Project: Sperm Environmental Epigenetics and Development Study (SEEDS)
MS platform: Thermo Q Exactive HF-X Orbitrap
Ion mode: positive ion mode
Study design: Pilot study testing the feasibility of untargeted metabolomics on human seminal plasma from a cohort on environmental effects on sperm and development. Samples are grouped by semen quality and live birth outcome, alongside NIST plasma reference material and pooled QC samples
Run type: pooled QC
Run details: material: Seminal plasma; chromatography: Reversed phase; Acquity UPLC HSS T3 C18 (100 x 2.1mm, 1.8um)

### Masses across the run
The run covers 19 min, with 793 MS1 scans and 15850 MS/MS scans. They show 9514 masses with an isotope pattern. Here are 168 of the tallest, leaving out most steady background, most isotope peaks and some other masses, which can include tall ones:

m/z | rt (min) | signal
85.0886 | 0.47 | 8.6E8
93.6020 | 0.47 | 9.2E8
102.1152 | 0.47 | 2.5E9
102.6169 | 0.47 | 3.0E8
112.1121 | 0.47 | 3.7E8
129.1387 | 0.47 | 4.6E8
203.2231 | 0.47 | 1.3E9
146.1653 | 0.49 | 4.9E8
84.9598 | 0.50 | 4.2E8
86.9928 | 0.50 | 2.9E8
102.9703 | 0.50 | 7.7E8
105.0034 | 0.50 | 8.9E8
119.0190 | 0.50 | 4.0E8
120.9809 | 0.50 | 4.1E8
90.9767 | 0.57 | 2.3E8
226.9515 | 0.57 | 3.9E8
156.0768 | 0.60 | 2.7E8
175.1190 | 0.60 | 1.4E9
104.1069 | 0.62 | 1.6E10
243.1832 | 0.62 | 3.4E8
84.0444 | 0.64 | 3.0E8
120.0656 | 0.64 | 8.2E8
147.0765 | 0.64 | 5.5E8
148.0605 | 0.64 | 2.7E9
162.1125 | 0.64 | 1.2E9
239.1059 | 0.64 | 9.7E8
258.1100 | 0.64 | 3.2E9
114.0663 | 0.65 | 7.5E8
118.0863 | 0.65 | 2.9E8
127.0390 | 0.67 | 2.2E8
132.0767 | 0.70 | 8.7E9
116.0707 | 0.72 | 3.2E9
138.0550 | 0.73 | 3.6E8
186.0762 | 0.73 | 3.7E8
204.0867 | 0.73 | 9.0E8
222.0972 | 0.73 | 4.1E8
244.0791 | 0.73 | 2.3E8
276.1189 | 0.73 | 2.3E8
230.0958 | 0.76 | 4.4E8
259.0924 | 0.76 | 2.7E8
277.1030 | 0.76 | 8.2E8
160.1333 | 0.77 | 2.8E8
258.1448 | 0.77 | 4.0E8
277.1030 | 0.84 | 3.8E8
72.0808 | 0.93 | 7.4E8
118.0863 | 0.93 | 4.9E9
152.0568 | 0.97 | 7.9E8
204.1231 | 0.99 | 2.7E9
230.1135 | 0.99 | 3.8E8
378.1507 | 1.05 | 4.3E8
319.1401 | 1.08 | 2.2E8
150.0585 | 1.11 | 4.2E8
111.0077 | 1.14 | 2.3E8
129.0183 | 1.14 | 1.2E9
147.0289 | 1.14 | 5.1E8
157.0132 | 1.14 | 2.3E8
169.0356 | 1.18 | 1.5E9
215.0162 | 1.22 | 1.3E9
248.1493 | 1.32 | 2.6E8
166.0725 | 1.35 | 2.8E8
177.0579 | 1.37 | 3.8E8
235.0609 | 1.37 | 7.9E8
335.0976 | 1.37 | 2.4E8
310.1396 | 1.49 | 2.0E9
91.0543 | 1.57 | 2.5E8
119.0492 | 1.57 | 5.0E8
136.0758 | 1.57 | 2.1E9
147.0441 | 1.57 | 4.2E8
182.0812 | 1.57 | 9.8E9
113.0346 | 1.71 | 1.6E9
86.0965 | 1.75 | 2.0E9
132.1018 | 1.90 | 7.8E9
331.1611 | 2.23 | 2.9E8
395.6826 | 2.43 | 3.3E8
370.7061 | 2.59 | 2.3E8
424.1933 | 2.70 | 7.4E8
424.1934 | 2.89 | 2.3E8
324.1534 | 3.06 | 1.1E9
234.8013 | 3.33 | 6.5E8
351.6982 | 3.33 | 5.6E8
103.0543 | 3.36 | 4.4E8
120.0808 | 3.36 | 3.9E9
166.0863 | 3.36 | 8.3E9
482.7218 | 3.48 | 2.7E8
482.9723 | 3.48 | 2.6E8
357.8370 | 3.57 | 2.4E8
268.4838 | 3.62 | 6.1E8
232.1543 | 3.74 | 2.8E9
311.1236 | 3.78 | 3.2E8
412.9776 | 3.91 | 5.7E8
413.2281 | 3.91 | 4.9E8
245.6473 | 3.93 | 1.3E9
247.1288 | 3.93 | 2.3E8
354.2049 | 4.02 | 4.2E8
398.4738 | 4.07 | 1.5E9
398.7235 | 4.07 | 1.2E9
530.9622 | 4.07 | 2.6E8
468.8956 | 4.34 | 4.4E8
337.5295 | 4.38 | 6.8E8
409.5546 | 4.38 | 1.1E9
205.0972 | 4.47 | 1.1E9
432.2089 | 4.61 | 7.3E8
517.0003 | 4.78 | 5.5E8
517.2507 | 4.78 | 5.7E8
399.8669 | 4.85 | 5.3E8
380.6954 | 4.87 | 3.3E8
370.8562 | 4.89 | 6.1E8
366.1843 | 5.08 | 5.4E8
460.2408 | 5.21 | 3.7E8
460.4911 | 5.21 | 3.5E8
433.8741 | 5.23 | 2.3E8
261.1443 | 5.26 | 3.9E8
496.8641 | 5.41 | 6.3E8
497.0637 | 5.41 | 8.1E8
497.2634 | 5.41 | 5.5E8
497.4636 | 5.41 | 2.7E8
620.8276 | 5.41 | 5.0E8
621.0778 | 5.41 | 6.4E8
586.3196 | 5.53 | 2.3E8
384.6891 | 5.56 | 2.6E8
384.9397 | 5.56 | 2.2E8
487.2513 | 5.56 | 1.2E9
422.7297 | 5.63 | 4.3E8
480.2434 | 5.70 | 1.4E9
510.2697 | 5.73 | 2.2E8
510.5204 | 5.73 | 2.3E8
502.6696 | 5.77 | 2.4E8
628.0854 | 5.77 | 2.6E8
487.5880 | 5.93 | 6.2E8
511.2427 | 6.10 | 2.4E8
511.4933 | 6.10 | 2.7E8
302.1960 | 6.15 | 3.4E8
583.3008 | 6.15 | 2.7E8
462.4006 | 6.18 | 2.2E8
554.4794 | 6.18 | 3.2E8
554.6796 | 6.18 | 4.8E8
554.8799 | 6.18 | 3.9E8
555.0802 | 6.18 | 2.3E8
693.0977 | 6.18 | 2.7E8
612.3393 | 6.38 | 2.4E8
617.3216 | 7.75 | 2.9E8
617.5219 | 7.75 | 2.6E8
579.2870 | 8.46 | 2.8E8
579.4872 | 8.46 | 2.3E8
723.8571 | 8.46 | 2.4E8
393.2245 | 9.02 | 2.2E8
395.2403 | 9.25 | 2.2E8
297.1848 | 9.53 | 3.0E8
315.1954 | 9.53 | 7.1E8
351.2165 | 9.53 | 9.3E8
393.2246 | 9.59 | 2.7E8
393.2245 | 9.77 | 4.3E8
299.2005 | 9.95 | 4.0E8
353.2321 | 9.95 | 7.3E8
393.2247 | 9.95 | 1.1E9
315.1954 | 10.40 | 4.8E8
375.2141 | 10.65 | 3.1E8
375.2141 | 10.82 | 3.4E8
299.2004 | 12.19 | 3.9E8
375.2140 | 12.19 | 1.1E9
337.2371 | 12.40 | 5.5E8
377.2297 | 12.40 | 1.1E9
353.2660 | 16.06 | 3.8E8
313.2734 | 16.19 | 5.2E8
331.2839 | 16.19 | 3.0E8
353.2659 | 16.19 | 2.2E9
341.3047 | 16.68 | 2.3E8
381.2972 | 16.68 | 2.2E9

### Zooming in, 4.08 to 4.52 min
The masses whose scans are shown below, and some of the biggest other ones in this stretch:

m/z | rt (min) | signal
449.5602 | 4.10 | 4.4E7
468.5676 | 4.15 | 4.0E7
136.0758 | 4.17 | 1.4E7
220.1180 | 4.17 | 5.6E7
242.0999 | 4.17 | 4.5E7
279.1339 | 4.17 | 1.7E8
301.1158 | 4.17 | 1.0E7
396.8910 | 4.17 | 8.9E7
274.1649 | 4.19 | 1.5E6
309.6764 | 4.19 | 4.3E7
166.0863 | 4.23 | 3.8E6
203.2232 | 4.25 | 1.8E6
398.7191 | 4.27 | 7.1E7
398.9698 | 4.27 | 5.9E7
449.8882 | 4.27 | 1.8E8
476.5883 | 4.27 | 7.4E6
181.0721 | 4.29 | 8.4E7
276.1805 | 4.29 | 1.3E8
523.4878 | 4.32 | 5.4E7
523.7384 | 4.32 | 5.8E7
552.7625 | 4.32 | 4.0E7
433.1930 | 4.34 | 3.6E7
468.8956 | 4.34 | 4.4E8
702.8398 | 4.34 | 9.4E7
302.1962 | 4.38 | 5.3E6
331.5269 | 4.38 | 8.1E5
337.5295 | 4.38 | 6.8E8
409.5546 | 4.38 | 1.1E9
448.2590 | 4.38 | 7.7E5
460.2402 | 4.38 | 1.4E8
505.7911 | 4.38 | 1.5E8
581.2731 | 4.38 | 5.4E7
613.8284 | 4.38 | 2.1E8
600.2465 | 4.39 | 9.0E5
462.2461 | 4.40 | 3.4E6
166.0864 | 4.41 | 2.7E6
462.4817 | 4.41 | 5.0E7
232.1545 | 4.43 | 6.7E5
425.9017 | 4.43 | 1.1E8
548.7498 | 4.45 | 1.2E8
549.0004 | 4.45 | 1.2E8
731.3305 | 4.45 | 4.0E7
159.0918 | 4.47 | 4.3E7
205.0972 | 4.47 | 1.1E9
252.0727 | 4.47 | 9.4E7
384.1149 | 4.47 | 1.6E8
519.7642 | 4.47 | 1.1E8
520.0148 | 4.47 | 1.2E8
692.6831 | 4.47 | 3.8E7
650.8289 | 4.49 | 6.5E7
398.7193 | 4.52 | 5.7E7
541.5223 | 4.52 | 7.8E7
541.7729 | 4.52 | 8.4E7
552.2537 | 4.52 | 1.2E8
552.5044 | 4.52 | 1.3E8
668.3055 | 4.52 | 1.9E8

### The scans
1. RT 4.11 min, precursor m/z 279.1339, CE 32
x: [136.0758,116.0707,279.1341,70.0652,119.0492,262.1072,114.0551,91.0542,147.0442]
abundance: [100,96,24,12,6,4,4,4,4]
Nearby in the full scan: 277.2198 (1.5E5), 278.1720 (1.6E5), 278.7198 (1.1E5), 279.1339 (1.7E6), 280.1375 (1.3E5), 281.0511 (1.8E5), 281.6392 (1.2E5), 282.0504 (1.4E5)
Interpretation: Putatively tyrosyl-proline (C14H18N2O4, [M+H]+): C1CC(C(=O)O)N(C(=O)C(N)Cc2ccc(O)cc2)C1. Compound class: Organic acids and derivatives / Carboxylic acids and derivatives.
Peaks: 70.0652 = C4H8N+ pyrrolinium (proline/pyrrolidine immonium); 91.0542 = C7H7+ benzyl/tropylium; 114.0551 = C5H8NO2+ (piece *N1CCCC1C(=O)O); 116.0707 = C5H10NO2+ (piece *N1CCCC1C(=O)O); 119.0492 = C8H7O+; 136.0758 = C8H10NO+ tyrosine immonium; 147.0442 = C9H7O2+; 262.1072 = C14H16NO4+; 279.1341 = precursor

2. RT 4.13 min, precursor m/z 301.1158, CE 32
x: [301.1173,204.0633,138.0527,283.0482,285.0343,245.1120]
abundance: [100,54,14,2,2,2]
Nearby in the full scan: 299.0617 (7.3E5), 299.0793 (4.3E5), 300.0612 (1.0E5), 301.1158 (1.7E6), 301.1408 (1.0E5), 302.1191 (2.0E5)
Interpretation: Comes out with scan 1, and together they fit one molecule, C14H18N2O4, as [M+H]+ there and [M+Na]+ here. So this ion is probably C14H18N2NaO4+.
Peaks: 138.0527 = C5H9NNaO2+; 204.0633 = C9H11NNaO3+; 301.1173 = precursor
Structure candidates for C14H18N2O4 [M+Na]+, most likely first: tyrosyl-proline, NC(Cc1ccc(O)cc1)C(=O)N1CCCC1C(=O)O (0.11); prolyltyrosine, O=C(O)C(Cc1ccc(O)cc1)NC(=O)C1CCCN1 (0.08); other (0.81)

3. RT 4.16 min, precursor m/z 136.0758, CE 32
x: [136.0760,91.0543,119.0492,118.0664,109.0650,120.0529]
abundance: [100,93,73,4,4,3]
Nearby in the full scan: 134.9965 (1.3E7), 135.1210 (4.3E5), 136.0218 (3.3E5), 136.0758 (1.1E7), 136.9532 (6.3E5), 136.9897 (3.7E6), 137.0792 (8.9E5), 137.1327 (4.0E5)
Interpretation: Ion formula C8H10NO+; adduct and structure open. (p = 1.00).
Peaks: 91.0543 = C7H7+; 109.0650 = C7H9O+; 119.0492 = C8H7O+; 136.0760 = precursor

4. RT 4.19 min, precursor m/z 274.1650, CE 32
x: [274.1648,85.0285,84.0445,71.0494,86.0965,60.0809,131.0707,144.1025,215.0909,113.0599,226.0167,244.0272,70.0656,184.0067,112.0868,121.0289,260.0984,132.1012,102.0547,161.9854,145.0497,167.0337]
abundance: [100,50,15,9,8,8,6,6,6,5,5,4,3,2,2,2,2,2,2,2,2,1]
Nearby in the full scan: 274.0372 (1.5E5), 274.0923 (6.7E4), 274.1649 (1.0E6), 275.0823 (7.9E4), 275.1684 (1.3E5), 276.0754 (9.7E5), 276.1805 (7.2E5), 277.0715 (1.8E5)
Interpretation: Level 3: CAR 6:1;O | C13H23NO5 | [M+H]+.
Peaks: 60.0809 = C3H10N+; 70.0656 = C4H8N+; 71.0494 = C4H7O+; 84.0445 = C4H6NO+; 85.0285 = C4H5O2+; 86.0965 = C5H12N+; 113.0599 = C6H9O2+; 131.0707 = C6H11O3+; 144.1025 = C7H14NO2+; 215.0909 = C10H15O5+; 274.1648 = precursor

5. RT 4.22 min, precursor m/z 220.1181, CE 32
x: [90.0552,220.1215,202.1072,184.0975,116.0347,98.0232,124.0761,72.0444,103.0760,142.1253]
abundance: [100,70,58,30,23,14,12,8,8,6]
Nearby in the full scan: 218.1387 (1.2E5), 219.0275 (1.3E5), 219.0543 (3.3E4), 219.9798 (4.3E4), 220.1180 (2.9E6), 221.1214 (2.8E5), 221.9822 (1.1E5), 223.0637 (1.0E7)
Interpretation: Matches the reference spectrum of pantothenic acid. Formula C9H17NO5, ion [M+H]+, structure C(O)C(C)(C)C(O)C(=O)NCCC(=O)O. Class: Organic oxygen compounds / Organooxygen compounds.
Peaks: 72.0444 = C3H6NO+; 90.0552 = C3H8NO2+; 98.0232 = C4H4NO2+; 103.0760 = C5H11O2+ (piece *C(O)C(C)(C)CO); 116.0347 = C4H6NO3+ (piece *C(=O)NCCC(=O)O); 124.0761 = C7H10NO+; 184.0975 = C9H14NO3+; 202.1072 = C9H16NO4+

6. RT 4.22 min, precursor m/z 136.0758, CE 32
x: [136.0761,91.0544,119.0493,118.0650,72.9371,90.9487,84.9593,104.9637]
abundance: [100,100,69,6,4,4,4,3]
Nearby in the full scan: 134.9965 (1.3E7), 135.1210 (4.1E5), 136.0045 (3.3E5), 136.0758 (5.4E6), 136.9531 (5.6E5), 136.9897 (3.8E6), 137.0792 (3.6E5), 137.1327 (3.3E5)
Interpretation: Ion formula C8H10NO+; adduct and structure open. (p = 1.00).
Peaks: 91.0544 = C7H7+; 118.0650 = C8H8N+; 119.0493 = C8H7O+; 136.0761 = precursor

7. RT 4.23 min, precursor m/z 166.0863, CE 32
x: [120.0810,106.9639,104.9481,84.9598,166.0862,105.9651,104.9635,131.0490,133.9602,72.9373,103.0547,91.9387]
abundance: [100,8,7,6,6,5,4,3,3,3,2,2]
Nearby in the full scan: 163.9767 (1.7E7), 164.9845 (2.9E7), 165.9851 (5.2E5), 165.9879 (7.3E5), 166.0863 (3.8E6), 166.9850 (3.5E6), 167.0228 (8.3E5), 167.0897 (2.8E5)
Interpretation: Likely formula C9H11NO2 ([M+H]+, ion C9H12NO2+). (p = 1.00).
Peaks: 120.0810 = C8H10N+; 166.0862 = precursor

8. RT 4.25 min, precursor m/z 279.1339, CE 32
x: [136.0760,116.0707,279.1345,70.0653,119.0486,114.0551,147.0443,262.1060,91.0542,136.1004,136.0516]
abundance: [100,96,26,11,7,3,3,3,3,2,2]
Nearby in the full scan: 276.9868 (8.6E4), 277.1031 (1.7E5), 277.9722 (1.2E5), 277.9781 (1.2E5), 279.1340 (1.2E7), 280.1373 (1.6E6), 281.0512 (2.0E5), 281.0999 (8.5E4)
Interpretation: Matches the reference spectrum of tyrosyl-proline. Formula C14H18N2O4, ion [M+H]+, structure NC(Cc1ccc(O)cc1)C(=O)N1CCCC1C(=O)O. Compound class: Carboxylic acids and derivatives.
Peaks: 70.0653 = C4H8N+ pyrrolinium (proline/pyrrolidine immonium); 91.0542 = C7H7+ benzyl/tropylium; 114.0551 = C5H8NO2+ (piece *N1CCCC1C(=O)O); 116.0707 = C5H10NO2+ (piece *N1CCCC1C(=O)O); 119.0486 = C8H7O+; 136.0760 = C8H10NO+ tyrosine immonium; 147.0443 = C9H7O2+; 279.1345 = precursor

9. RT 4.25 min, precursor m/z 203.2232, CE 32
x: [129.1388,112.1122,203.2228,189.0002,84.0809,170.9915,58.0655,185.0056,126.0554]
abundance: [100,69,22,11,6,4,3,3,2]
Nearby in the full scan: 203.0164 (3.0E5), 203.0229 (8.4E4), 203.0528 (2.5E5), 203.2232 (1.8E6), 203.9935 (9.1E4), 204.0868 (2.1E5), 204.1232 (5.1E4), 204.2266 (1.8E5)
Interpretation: [M+H]+, C10H26N4, NCCCNCCCCNCCCN, Spermine [level 2] Regioisomers cannot be ruled out by MS2. Belongs to Organonitrogen compounds.
Peaks: 58.0655 = C3H8N+; 84.0809 = C5H10N+; 129.1388 = C7H17N2+ (piece *CCCCNCCCN); 203.2228 = precursor

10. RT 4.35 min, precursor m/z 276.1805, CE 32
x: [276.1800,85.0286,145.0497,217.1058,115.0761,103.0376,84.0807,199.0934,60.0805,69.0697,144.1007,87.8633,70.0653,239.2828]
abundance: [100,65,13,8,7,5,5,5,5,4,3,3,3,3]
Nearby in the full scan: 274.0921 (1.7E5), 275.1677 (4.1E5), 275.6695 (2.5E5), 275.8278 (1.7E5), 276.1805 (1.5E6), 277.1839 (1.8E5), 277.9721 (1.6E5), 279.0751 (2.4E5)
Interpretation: Fragments are those of a acylcarnitine. Mass fits CAR 6:0;O, C13H25NO5, as [M+H]+. The places of the oxygens and of any double bond are not determined.
Peaks: 60.0805 = C3H10N+; 69.0697 = C5H9+; 70.0653 = C4H8N+; 84.0807 = C5H10N+; 85.0286 = C4H5O2+; 115.0761 = C6H11O2+; 145.0497 = C6H9O4+; 276.1800 = precursor

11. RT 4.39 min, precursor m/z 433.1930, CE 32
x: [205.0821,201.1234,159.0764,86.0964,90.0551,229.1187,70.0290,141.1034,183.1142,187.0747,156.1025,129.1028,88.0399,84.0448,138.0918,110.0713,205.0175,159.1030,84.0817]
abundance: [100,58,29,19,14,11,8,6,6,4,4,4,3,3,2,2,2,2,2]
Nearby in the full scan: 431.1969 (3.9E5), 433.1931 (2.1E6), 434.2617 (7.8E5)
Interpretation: Likely formula C17H28N4O9 ([M+H]+, ion C17H29N4O9+). (p = 1.00). Likely class: Polypeptides.
Peaks: 70.0290 = C3H4NO+; 86.0964 = C5H12N+; 90.0551 = C3H8NO2+; 159.0764 = C6H11N2O3+; 201.1234 = C9H17N2O3+; 205.0821 = C7H13N2O5+; 229.1187 = C10H17N2O4+

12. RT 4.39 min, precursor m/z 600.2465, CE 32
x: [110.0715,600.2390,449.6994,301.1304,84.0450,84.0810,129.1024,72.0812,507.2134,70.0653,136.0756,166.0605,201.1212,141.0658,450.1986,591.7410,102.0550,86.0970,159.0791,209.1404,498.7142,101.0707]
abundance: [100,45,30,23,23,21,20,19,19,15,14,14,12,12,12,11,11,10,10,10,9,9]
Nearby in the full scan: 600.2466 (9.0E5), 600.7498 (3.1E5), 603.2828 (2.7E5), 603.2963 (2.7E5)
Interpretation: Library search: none. No formula scored well. Small ions: 141.0658 C6H9N2O2+, 136.0756 C8H10NO+, 129.1024 C6H13N2O+, 110.0715 C5H8N3+, 102.0550 C4H8NO2+, 101.0707 C4H9N2O+, 86.0970 C5H12N+, 84.0810 C5H10N+, 84.0450 C4H6NO+, 72.0812 C4H10N+, 70.0653 C4H8N+. Commonly read as 110.0715 (histidine immonium), 84.0810 (lysine or pipecolate immonium), 84.0450 (glutamate or glutamine fragment), though other structures fit.

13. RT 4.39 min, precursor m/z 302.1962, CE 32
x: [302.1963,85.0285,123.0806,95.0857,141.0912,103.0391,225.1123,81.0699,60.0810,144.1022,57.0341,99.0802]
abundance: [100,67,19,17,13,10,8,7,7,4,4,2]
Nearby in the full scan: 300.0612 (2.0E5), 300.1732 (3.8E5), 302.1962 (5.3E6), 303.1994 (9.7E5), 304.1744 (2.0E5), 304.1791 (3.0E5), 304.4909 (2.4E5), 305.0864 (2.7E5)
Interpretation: Fragments are those of a acylcarnitine. Mass fits CAR 8:1;O, C15H27NO5, as [M+H]+.
Peaks: 57.0341 = C3H5O+; 60.0810 = C3H10N+; 81.0699 = C6H9+; 85.0285 = C4H5O2+; 95.0857 = C7H11+; 103.0391 = C4H7O3+; 123.0806 = C8H11O+; 141.0912 = C8H13O2+; 144.1022 = C7H14NO2+; 225.1123 = C12H17O4+; 302.1963 = precursor

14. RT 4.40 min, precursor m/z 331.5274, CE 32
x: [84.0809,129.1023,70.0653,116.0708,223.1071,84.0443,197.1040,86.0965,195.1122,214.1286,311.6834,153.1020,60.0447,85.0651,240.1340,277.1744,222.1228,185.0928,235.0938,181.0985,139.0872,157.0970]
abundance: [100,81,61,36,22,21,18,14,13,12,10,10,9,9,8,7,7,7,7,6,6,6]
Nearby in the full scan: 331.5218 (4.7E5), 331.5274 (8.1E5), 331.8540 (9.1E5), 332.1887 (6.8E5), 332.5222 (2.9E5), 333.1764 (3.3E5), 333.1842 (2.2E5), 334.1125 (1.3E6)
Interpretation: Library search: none. No formula scored well. Small ions: 129.1023 C6H13N2O+, 116.0708 C5H10NO2+, 86.0965 C5H12N+, 85.0651 C5H9O+, 84.0809 C5H10N+, 84.0443 C4H6NO+, 70.0653 C4H8N+, 60.0447 C2H6NO+. Commonly read as 84.0809 (lysine or pipecolate immonium), 84.0443 (glutamate or glutamine fragment), 70.0653 (proline immonium), though other structures fit. The spectrum may be mixed.

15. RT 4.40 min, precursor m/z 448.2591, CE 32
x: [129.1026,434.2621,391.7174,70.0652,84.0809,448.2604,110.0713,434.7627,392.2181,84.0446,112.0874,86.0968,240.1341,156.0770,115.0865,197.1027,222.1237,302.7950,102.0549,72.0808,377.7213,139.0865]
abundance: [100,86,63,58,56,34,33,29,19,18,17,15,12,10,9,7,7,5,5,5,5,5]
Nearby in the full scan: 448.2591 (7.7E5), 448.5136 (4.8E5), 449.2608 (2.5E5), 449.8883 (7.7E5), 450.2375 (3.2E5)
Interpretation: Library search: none. No formula scored well. Small ions: 156.0770 C6H10N3O2+, 139.0865 C7H11N2O+, 129.1026 C6H13N2O+, 115.0865 C5H11N2O+, 112.0874 C5H10N3+, 110.0713 C5H8N3+, 102.0549 C4H8NO2+, 86.0968 C5H12N+, 84.0809 C5H10N+, 84.0446 C4H6NO+, 72.0808 C4H10N+, 70.0652 C4H8N+. Commonly read as 110.0713 (histidine immonium), 86.0968 (leucine or isoleucine immonium), 84.0809 (lysine or pipecolate immonium), though other structures fit.

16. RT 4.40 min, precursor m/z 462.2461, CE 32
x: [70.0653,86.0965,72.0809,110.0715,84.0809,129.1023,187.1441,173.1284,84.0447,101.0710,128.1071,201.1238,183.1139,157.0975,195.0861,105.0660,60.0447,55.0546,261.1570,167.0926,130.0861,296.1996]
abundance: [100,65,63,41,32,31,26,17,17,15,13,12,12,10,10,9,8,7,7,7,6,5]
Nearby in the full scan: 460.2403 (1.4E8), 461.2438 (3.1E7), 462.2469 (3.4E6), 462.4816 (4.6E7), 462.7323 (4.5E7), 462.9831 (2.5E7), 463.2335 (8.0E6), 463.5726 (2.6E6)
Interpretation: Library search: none. Tentative formulas, best first: C21H32N7O5+ 0.10. Small ions: 173.1284 C8H17N2O2+, 167.0926 C7H11N4O+, 157.0975 C7H13N2O2+, 130.0861 C6H12NO2+, 129.1023 C6H13N2O+, 128.1071 C7H14NO+, 110.0715 C5H8N3+, 105.0660 C3H9N2O2+, 101.0710 C4H9N2O+, 86.0965 C5H12N+, 84.0809 C5H10N+, 84.0447 C4H6NO+, 72.0809 C4H10N+, 70.0653 C4H8N+, 60.0447 C2H6NO+, 55.0546 C4H7+. Commonly read as 110.0715 (histidine immonium), 86.0965 (leucine or isoleucine immonium), 84.0809 (lysine or pipecolate immonium), though other structures fit. The spectrum may be mixed.

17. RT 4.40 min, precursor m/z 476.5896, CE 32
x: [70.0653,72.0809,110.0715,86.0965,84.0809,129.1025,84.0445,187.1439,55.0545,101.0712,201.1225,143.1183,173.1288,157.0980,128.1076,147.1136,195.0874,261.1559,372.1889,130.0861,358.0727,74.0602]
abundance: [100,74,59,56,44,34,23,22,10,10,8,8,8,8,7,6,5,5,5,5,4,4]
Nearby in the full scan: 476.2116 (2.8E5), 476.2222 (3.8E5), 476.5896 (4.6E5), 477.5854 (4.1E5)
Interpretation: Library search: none. No formula scored well. Small ions: 173.1288 C8H17N2O2+, 143.1183 C7H15N2O+, 129.1025 C6H13N2O+, 128.1076 C7H14NO+, 110.0715 C5H8N3+, 101.0712 C4H9N2O+, 86.0965 C5H12N+, 84.0809 C5H10N+, 84.0445 C4H6NO+, 72.0809 C4H10N+, 70.0653 C4H8N+, 55.0545 C4H7+. Commonly read as 110.0715 (histidine immonium), 86.0965 (leucine or isoleucine immonium), 84.0809 (lysine or pipecolate immonium), though other structures fit. The spectrum may be mixed.

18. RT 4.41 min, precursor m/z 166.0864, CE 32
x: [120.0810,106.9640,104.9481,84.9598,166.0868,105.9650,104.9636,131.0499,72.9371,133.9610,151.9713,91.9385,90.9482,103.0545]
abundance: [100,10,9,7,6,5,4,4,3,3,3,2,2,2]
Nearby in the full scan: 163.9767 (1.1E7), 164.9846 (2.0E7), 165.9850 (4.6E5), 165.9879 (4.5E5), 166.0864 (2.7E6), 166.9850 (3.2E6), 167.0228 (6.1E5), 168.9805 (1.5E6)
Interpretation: Likely formula C9H11NO2 ([M+H]+, ion C9H12NO2+). (p = 1.00).
Peaks: 120.0810 = C8H10N+; 166.0868 = precursor

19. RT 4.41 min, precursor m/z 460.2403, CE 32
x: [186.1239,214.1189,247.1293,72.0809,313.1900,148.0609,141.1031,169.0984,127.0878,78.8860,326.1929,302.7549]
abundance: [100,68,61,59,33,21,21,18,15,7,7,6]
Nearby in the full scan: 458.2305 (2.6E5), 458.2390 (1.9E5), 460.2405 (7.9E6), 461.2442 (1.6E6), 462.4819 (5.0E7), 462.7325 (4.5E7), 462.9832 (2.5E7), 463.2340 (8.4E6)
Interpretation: Likely formula C19H33N5O8 ([M+H]+, ion C19H34N5O8+). (p = 1.00). Likely class: Polypeptides.
Peaks: 72.0809 = C4H10N+; 141.1031 = C7H13N2O+; 186.1239 = C8H16N3O2+; 214.1189 = C9H16N3O3+; 247.1293 = C10H19N2O5+; 313.1900 = C17H23N5O+•; 326.1929 = C12H28N3O7+
Structure candidates for C19H33N5O8 [M+H]+, most likely first: CC(C)C(NC(=O)C(N)CC(N)=O)C(=O)NC(C(=O)NC(CCC(=O)O)C(=O)O)C(C)C (in silico) (0.19); other (0.81)

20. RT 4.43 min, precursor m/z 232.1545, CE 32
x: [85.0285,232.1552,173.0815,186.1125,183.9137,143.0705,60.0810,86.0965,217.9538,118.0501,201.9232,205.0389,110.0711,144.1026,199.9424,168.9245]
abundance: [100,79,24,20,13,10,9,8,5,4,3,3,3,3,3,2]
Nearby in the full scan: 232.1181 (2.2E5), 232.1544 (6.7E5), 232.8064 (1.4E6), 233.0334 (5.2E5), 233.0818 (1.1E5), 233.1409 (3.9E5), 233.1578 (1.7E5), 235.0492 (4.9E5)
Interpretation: Ion formula C11H22NO4+; adduct and structure open. (p = 1.00).
Peaks: 60.0810 = C3H10N+; 85.0285 = C4H5O2+; 86.0965 = C5H12N+; 143.0705 = C7H11O3+; 173.0815 = C8H13O4+; 186.1125 = C9H16NO3+; 232.1552 = precursor

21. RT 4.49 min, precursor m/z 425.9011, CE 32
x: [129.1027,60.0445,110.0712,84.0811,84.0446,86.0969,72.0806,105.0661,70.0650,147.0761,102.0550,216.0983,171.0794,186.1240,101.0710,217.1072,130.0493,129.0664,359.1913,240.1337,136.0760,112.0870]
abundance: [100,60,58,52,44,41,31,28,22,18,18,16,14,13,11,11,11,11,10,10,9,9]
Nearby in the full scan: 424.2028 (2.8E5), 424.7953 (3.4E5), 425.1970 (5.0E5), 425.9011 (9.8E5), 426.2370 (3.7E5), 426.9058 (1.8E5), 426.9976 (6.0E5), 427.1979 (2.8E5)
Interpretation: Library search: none. No formula scored well. Small ions: 147.0761 C5H11N2O3+, 136.0760 C8H10NO+, 129.1027 C6H13N2O+, 129.0664 C5H9N2O2+, 112.0870 C5H10N3+, 110.0712 C5H8N3+, 105.0661 C3H9N2O2+, 102.0550 C4H8NO2+, 101.0710 C4H9N2O+, 86.0969 C5H12N+, 84.0811 C5H10N+, 84.0446 C4H6NO+, 72.0806 C4H10N+, 70.0650 C4H8N+, 60.0445 C2H6NO+. Commonly read as 110.0712 (histidine immonium), 86.0969 (leucine or isoleucine immonium), 84.0811 (lysine or pipecolate immonium), though other structures fit.

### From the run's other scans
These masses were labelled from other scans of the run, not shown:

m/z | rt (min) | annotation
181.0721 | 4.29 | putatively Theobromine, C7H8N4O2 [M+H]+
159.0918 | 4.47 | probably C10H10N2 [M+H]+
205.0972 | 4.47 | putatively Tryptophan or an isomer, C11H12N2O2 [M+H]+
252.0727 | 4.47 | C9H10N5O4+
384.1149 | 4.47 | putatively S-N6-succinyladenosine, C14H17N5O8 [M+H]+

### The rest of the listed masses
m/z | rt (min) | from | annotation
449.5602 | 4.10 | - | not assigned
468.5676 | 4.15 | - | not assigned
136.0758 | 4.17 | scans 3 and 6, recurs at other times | C8H10NO+ (perhaps background, or a peak's tail)
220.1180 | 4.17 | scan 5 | putatively pantothenic acid, C9H17NO5 [M+H]+
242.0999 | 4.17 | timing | probably [M+Na]+ of the molecule that gives 220.1180 (putatively pantothenic acid)
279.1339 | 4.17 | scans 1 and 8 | putatively tyrosyl-proline, C14H18N2O4 [M+H]+
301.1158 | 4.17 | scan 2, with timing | probably [M+Na]+ of the molecule that gives 279.1339 (putatively tyrosyl-proline)
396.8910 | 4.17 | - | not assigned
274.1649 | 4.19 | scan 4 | CAR 6:1;O, C13H23NO5 [M+H]+
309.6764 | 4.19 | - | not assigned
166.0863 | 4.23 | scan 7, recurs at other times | probably C9H11NO2 [M+H]+ (perhaps background, or a peak's tail)
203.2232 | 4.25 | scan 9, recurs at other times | putatively Spermine, C10H26N4 [M+H]+ (perhaps background, or a peak's tail)
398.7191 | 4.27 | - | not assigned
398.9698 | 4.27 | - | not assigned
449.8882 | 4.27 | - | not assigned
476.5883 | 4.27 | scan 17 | not assigned
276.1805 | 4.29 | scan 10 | CAR 6:0;O, C13H25NO5 [M+H]+
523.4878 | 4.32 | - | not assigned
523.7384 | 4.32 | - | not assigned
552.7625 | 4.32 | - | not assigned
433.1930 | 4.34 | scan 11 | probably C17H28N4O9 [M+H]+
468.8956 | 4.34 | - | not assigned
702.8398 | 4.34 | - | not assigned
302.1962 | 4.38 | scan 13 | CAR 8:1;O, C15H27NO5 [M+H]+
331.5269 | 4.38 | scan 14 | not assigned
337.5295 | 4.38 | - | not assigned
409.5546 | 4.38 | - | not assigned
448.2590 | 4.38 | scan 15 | not assigned
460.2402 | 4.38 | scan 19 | probably C19H33N5O8 [M+H]+
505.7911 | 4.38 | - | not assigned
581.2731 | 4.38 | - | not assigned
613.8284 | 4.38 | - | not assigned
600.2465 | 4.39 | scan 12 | not assigned
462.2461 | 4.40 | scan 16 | not assigned
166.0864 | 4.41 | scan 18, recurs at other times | probably C9H11NO2 [M+H]+ (perhaps background, or a peak's tail)
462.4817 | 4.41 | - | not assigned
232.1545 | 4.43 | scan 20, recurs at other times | C11H22NO4+ (perhaps background, or a peak's tail)
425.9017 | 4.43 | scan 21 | not assigned
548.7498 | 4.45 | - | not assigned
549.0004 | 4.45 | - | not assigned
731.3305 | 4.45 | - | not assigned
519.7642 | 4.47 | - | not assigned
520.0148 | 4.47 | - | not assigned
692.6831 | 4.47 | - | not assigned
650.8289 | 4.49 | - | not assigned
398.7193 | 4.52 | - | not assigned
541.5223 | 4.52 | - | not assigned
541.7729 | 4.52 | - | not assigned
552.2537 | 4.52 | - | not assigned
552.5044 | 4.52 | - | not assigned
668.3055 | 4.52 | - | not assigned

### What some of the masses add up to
- At 4.17 min, 2 masses probably come from one molecule, putatively tyrosyl-proline (C14H18N2O4): 279.1339 [M+H]+ and 301.1158 [M+Na]+.
- At 4.17 min, 2 masses probably come from one molecule, putatively pantothenic acid (C9H17NO5): 220.1180 [M+H]+ and 242.0999 [M+Na]+.